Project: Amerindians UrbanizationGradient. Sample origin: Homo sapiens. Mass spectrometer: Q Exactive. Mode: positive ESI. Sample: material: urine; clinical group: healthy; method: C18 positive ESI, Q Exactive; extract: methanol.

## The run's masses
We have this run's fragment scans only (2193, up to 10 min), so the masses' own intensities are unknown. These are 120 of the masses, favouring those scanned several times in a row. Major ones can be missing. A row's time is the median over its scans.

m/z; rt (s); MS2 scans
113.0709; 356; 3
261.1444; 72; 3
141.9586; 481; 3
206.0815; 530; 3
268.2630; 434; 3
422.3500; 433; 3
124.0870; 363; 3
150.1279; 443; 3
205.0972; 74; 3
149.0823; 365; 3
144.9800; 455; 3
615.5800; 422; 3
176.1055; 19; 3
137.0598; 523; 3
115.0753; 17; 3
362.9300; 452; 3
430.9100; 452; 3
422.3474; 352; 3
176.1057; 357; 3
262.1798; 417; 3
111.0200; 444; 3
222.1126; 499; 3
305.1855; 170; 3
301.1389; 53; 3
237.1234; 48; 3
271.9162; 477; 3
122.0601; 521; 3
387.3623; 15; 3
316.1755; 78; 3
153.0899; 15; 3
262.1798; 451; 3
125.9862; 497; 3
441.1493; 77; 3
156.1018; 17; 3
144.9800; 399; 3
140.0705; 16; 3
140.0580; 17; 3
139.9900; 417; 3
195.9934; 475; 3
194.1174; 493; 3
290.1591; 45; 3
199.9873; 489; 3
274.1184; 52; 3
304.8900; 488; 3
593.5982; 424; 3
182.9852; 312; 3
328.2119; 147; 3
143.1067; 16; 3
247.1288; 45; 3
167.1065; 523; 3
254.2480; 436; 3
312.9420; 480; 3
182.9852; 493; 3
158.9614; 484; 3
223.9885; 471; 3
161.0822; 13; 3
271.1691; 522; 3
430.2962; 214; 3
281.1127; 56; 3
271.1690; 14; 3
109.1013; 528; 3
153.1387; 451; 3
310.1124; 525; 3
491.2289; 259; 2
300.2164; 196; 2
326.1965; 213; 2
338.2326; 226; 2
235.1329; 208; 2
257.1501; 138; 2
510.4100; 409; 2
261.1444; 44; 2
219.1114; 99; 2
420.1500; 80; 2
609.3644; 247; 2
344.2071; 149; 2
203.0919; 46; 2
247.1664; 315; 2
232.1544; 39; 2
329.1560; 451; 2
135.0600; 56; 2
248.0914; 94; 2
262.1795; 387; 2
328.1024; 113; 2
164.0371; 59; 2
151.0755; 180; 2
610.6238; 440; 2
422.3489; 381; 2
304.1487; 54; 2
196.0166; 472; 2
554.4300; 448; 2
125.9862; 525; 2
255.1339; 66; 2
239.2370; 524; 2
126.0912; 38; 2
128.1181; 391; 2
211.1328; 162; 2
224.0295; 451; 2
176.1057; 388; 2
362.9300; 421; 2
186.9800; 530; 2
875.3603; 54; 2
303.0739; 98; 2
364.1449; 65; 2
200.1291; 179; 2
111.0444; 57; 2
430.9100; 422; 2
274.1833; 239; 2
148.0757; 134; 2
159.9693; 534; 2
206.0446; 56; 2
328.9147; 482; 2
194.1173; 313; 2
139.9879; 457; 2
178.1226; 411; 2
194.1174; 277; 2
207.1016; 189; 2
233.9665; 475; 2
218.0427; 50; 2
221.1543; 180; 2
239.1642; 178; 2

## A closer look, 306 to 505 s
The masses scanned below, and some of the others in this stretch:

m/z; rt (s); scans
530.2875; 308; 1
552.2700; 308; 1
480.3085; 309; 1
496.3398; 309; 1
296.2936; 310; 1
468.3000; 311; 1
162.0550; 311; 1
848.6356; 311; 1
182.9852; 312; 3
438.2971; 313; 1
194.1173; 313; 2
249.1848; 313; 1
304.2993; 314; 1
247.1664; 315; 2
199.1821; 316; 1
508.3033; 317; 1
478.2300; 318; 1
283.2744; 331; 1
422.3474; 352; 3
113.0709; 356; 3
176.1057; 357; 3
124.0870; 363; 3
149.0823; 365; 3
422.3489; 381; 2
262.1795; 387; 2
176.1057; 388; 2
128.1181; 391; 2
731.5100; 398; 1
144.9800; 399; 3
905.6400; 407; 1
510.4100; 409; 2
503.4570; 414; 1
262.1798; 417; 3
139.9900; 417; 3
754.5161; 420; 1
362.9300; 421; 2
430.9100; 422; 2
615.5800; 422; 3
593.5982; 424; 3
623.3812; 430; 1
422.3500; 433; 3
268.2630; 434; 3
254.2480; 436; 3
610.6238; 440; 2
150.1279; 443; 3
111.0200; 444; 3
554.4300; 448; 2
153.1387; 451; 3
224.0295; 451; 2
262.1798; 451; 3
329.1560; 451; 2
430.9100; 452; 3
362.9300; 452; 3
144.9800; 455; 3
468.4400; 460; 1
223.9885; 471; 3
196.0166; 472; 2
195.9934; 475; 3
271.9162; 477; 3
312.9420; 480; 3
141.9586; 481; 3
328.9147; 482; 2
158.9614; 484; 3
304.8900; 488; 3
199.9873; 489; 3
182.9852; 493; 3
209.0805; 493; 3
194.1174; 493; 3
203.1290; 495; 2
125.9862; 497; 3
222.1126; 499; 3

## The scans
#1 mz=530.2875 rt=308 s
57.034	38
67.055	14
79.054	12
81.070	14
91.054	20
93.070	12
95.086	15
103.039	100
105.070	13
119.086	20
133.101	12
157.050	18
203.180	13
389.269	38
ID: Ion formula C26H45NO8P+; adduct and structure open.
Assigned peaks: 57.034 C3H5O+ | 67.055 C5H7+ | 79.054 C6H7+ | 81.070 C6H9+ | 91.054 C7H7+ | 93.070 C7H9+ | 95.086 C7H11+ | 103.039 C4H7O3+ | 105.070 C8H9+ | 119.086 C9H11+ | 133.101 C10H13+ | 157.050 C7H9O4+ | 203.180 C15H23+ | 389.269 C24H37O4+ (C2H8NO4P lost)

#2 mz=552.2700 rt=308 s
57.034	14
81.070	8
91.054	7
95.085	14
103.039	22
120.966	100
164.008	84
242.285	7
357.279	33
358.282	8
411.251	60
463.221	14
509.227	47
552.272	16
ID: Ion C26H44NNaO8P+, likely [M+Na]+ of C26H44NO8P; structure open.
Assigned peaks: 57.034 C3H5O+ | 81.070 C6H9+ | 91.054 C7H7+ | 95.085 C7H11+ | 103.039 C4H7O3+ | 164.008 C2H8NNaO4P+ | 242.285 C16H36N+ | 357.279 C24H37O2+ (C2H7NNaO6P lost) | 411.251 C24H36NaO4+ (C2H8NO4P lost) | 463.221 C23H37NaO6P+ (C3H7NO2 lost) | 509.227 C24H39NaO8P+ (C2H5N lost) | 552.272 C26H44NNaO8P+ precursor
Candidates for C26H44NO8P [M+Na]+, with the chance of each: CCCCCC=CCC=CCC=CCC=CCCCC(=O)OC(COC=O)COP(=O)(O)OCCN (in silico) 0.14 | CCCCCC=CCC=CCC=CCC=CCCCC(=O)OCC(COP(=O)(O)OCCN)OC=O (in silico) 0.06 | other 0.80

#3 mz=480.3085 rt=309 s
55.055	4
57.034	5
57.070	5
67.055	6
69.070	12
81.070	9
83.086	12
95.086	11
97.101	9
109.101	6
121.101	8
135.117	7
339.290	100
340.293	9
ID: [M+H]+ of LPE 18:1, C23H46NO7P (rule-based lipid annotation).
Assigned peaks: 57.034 C3H5O+ | 57.070 C4H9+ | 67.055 C5H7+ | 69.070 C5H9+ | 81.070 C6H9+ | 83.086 C6H11+ | 95.086 C7H11+ | 97.101 C7H13+ | 109.101 C8H13+ | 121.101 C9H13+ | 135.117 C10H15+ | 339.290 C21H39O3+ (C2H8NO4P lost)

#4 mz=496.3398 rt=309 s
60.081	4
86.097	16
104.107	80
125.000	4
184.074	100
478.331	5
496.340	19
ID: Level 3: LPC 16:0 | C24H50NO7P | [M+H]+. Branching and the place of the chain on the backbone are not determined.
Assigned peaks: 60.081 C3H10N+ | 86.097 C5H12N+ | 104.107 C5H14NO+ | 125.000 C2H6O4P+ | 184.074 C5H15NO4P+ | 478.331 C24H49NO6P+ (H2O lost) | 496.340 C24H51NO7P+ precursor

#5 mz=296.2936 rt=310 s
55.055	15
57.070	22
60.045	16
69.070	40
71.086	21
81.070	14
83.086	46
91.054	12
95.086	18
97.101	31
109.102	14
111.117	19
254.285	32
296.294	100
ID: Ion formula C19H38NO+; adduct and structure open.
Assigned peaks: 55.055 C4H7+ | 57.070 C4H9+ | 60.045 C2H6NO+ | 69.070 C5H9+ | 71.086 C5H11+ | 81.070 C6H9+ | 83.086 C6H11+ | 91.054 C7H7+ | 95.086 C7H11+ | 97.101 C7H13+ (C12H25NO lost) | 109.102 C8H13+ (C11H25NO lost) | 111.117 C8H15+ (C11H23NO lost) | 254.285 C17H36N+ (C2H2O lost) | 296.294 C19H38NO+ precursor

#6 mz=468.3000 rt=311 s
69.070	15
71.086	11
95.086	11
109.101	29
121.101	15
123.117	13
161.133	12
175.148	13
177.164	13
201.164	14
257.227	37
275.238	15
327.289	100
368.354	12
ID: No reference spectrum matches. No formula scored well. Low-mass fragments fit 161.133 C12H17+, 123.117 C9H15+, 121.101 C9H13+, 109.101 C8H13+, 95.086 C7H11+, 71.086 C5H11+, 69.070 C5H9+.

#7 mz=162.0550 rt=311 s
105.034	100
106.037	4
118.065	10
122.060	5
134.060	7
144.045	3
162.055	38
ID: Ion formula C9H8NO2+; adduct and structure open.
Assigned peaks: 105.034 C7H5O+ (C2H3NO lost) | 118.065 C8H8N+ (CO2 lost) | 134.060 C8H8NO+ (CO lost) | 162.055 C9H8NO2+ precursor

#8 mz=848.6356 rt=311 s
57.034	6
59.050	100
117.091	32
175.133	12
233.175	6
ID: Likely CC(O)COC(C)COC(C)COC(C)COC(C)COC(C)COC(C)COC(C)COC(C)COC(C)COC(C)COC(C)COC(C)COC(C)CO (C42H86O15, [M+NH4]+).
Assigned peaks: 57.034 C3H5O+ | 59.050 C3H7O+ | 117.091 C6H13O2+ | 175.133 C9H19O3+ | 233.175 C12H25O4+
Candidates for C42H86O15 [M+NH4]+, with the chance of each: CC(O)COC(C)COC(C)COC(C)COC(C)COC(C)COC(C)COC(C)COC(C)COC(C)COC(C)COC(C)COC(C)COC(C)CO 0.80 | other 0.20

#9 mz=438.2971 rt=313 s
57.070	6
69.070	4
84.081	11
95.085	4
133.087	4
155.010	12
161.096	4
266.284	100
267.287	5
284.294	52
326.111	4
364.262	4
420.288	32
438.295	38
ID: Tentative: LPE O-16:1 (C21H44NO6P, [M+H]+). Double-bond position and branching are not determined.
Assigned peaks: 84.081 C5H10N+ | 95.085 C7H11+ | 155.010 C3H8O5P+ | 266.284 C18H36N+ (C3H9O6P lost) | 284.294 C18H38NO+ (C3H7O5P lost) | 364.262 C18H39NO4P+ (C3H6O2 lost) | 420.288 C21H43NO5P+ (H2O lost) | 438.295 C21H45NO6P+ precursor

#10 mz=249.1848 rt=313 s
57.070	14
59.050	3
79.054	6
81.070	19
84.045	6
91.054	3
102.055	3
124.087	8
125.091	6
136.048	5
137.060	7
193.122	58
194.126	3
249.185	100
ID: Ion C16H25O2+, likely [M+H]+ of C16H24O2; structure open.
Assigned peaks: 57.070 C4H9+ (C12H16O2 lost) | 59.050 C3H7O+ (C13H18O lost) | 79.054 C6H7+ (C10H18O2 lost) | 81.070 C6H9+ (C10H16O2 lost) | 91.054 C7H7+ (C9H18O2 lost) | 137.060 C8H9O2+ (C8H16 lost) | 193.122 C12H17O2+ (C4H8 lost) | 249.185 C16H25O2+ precursor
Candidates for C16H24O2 [M+H]+, with the chance of each: 3',5'-Bis(tert-butyl)-4'-hydroxyacetophenone, CC(=O)c1cc(C(C)(C)C)c(O)c(C(C)(C)C)c1 0.35 | other 0.65

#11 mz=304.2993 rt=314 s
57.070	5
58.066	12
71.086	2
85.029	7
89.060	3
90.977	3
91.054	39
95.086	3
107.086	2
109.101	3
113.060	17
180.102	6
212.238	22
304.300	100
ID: [M]+ of C21H38N: Benzododecinium, CCCCCCCCCCCC[N+](C)(C)Cc1ccccc1, or an isomer much like it.
Assigned peaks: 57.070 C4H9+ | 58.066 C3H8N+ | 71.086 C5H11+ | 91.054 C7H7+ | 95.086 C7H11+ | 107.086 C8H11+ (C13H27N lost) | 109.101 C8H13+ (C13H25N lost) | 212.238 C14H30N+ (C7H8 lost) | 304.300 C21H38N+ precursor

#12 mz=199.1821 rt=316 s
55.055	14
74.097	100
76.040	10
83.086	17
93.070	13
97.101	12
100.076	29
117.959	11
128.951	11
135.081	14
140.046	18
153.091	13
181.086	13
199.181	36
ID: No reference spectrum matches. No formula scored well. Low-mass fragments fit 97.101 C7H13+, 83.086 C6H11+, 74.097 C4H12N+, 55.055 C4H7+.

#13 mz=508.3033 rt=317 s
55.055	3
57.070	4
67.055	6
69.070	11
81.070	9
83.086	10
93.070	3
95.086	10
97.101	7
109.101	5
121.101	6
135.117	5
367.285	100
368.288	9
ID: Ion formula C24H47NO8P+; adduct and structure open.
Assigned peaks: 67.055 C5H7+ | 69.070 C5H9+ | 81.070 C6H9+ | 83.086 C6H11+ | 95.086 C7H11+ | 97.101 C7H13+ | 109.101 C8H13+ | 121.101 C9H13+ | 135.117 C10H15+ | 367.285 C22H39O4+ (C2H8NO4P lost)

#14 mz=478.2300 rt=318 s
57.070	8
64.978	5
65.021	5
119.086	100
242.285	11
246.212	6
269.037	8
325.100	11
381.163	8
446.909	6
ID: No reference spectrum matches. Tentative formulas, best first: C21H36NO11+, score 0.18. Low-mass fragments fit 119.086 C9H11+, 57.070 C4H9+.

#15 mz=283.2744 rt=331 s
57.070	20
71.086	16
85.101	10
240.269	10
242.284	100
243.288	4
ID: Tentative composition C17H35N2O+. Another ion of the same compound would help confirm this. Some main peaks are unassigned, so the spectrum may be mixed.

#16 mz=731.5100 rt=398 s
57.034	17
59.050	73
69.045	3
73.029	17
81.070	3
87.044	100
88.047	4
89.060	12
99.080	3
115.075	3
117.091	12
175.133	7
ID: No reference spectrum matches. Tentative formulas, best first: C43H71O9+, score 0.66. Top candidate: [M+H]+ of C43H70O9. Under C43H71O9+: assigned product ions: 175.133 C9H19O3+, 117.091 C6H13O2+, 87.044 C4H7O2+, 73.029 C3H5O2+, 59.050 C3H7O+, 57.034 C3H5O+.

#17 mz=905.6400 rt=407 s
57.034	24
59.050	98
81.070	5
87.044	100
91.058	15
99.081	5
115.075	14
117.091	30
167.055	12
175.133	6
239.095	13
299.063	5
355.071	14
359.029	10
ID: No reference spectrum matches. No formula scored well. Low-mass fragments fit 87.044 C4H7O2+, 59.050 C3H7O+, 57.034 C3H5O+.

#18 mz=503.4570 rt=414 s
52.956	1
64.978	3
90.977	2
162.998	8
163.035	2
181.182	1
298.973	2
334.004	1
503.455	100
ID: Tentative composition C30H60N2NaO2+. Another ion of the same compound would help confirm this.

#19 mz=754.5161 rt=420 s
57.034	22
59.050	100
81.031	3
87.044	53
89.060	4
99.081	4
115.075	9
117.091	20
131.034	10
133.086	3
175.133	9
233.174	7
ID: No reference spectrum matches. Tentative formulas, best first: C45H73NO6P+, score 0.28. Low-mass fragments fit 87.044 C4H7O2+, 59.050 C3H7O+, 57.034 C3H5O+.

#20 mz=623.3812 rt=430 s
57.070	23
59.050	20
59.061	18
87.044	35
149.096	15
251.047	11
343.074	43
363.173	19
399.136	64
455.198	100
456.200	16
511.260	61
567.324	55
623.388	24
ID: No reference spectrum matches. No formula scored well. Low-mass fragments fit 87.044 C4H7O2+, 59.061 C2H7N2+, 59.050 C3H7O+, 57.070 C4H9+.

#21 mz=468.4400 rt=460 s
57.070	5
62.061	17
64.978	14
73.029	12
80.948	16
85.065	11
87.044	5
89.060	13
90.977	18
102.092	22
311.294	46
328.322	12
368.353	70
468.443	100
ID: Tentatively CCCCCCCCCCCCCCCCCC(=O)OCCN1C(C)(C)CC(O)CC1(C)C or a related isomer (C29H57NO3, [M+H]+).
Assigned peaks: 57.070 C4H9+ | 62.061 C2H8NO+ | 73.029 C3H5O2+ | 85.065 C5H9O+ | 87.044 C4H7O2+ | 102.092 C5H12NO+ | 311.294 C20H39O2+ (C9H19NO lost) | 328.322 C20H42NO2+ (C9H16O lost) | 368.353 C23H46NO2+ (C6H12O lost) | 468.443 C29H58NO3+ precursor
Candidates for C29H57NO3 [M+H]+, with the chance of each: CCCCCCCCCCCCCCCCCC(=O)OCCN1C(C)(C)CC(O)CC1(C)C 0.40 | other 0.60

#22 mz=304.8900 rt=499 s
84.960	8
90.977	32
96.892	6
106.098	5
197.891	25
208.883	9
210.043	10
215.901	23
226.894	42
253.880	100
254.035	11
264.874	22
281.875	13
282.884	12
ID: Reads as inorganic or metal-containing ion.

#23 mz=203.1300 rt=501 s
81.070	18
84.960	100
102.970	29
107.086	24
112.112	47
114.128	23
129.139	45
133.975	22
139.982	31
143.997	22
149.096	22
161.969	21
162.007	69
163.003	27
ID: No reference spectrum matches. No formula scored well. Low-mass fragments fit 129.139 C7H17N2+, 114.128 C7H16N+, 112.112 C7H14N+, 81.070 C6H9+.

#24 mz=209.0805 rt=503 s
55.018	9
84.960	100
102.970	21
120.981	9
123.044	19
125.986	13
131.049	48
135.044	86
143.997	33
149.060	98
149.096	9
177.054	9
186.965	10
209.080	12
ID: Ion formula C11H13O4+; adduct and structure open. This scan alone may not settle the call.
Assigned peaks: 55.018 C3H3O+ (C8H10O3 lost) | 123.044 C7H7O2+ (C4H6O2 lost) | 131.049 C9H7O+ (C2H6O3 lost) | 135.044 C8H7O2+ (C3H6O2 lost) | 149.060 C9H9O2+ (C2H4O2 lost) | 177.054 C10H9O3+ (CH4O lost) | 209.080 C11H13O4+ precursor

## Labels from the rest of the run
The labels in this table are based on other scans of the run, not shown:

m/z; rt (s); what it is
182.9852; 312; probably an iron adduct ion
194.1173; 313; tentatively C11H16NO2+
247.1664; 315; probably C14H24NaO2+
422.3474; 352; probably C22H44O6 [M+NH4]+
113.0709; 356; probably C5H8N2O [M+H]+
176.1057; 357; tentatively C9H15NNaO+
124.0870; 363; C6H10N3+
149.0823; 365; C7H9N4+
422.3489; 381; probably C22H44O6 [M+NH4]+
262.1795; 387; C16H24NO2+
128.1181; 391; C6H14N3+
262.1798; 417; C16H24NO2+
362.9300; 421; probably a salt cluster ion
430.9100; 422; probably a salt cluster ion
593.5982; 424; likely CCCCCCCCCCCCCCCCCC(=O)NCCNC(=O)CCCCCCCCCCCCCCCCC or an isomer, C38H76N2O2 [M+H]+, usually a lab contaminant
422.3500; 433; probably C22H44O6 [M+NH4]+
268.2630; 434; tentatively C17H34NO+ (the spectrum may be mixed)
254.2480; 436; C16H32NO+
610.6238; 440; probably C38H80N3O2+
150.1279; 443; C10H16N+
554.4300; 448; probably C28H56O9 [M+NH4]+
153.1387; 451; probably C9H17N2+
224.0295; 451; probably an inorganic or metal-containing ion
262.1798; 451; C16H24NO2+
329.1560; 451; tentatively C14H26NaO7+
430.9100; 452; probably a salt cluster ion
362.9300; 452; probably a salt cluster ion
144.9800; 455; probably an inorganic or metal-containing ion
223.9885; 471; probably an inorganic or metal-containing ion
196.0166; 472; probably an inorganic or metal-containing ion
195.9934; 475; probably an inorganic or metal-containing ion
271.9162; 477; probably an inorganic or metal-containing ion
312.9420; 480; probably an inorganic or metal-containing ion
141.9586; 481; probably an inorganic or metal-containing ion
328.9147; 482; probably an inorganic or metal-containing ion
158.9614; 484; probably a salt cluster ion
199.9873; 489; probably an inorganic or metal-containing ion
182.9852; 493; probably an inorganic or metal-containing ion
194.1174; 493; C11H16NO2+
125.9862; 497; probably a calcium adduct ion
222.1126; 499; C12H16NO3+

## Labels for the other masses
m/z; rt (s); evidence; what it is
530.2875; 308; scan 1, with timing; probably [M+H]+ of the molecule that gives 552.2700 (C26H44NO8P)
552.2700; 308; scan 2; probably C26H44NO8P [M+Na]+
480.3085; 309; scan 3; LPE 18:1, C23H46NO7P [M+H]+
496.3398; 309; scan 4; LPC 16:0, C24H50NO7P [M+H]+
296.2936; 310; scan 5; C19H38NO+
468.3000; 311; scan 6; unknown
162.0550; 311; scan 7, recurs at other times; C9H8NO2+ (perhaps background, or a peak's tail)
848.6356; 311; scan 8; likely CC(O)COC(C)COC(C)COC(C)COC(C)COC(C)COC(C)COC(C)COC(C)COC(C)COC(C)COC(C)COC(C)COC(C)CO, C42H86O15 [M+NH4]+, usually a lab contaminant
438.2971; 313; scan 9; tentatively LPE O-16:1 or an isomer, C21H44NO6P [M+H]+
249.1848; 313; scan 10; probably C16H24O2 [M+H]+
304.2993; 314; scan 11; Benzododecinium or an isomer, C21H38N [M]+, usually a lab contaminant
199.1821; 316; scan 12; unknown
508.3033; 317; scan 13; C24H47NO8P+
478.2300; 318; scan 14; unknown
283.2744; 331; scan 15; tentatively C17H35N2O+ (the spectrum may be mixed)
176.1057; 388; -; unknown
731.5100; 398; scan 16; unknown
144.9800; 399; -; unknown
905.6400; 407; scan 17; unknown
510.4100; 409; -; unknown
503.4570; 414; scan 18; tentatively C30H60N2NaO2+
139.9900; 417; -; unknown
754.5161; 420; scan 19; unknown
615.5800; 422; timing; probably [M+Na]+ of the molecule that gives 593.5982 (C38H76N2O2), usually a lab contaminant
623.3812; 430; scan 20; unknown
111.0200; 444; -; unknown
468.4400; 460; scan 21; tentatively CCCCCCCCCCCCCCCCCC(=O)OCCN1C(C)(C)CC(O)CC1(C)C or an isomer, C29H57NO3 [M+H]+, usually a lab contaminant
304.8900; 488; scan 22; probably an inorganic or metal-containing ion
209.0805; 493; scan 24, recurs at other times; probably C11H13O4+ (perhaps background, or a peak's tail)
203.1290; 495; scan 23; unknown

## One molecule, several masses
- At 308 s, 2 masses probably come from one molecule, C26H44NO8P: 552.2700 [M+Na]+ and 530.2875 [M+H]+.
- At 424 s, 2 masses probably come from one molecule, likely CCCCCCCCCCCCCCCCCC(=O)NCCNC(=O)CCCCCCCCCCCCCCCCC or an isomer (C38H76N2O2), usually a lab contaminant: 593.5982 [M+H]+ and 615.5800 [M+Na]+.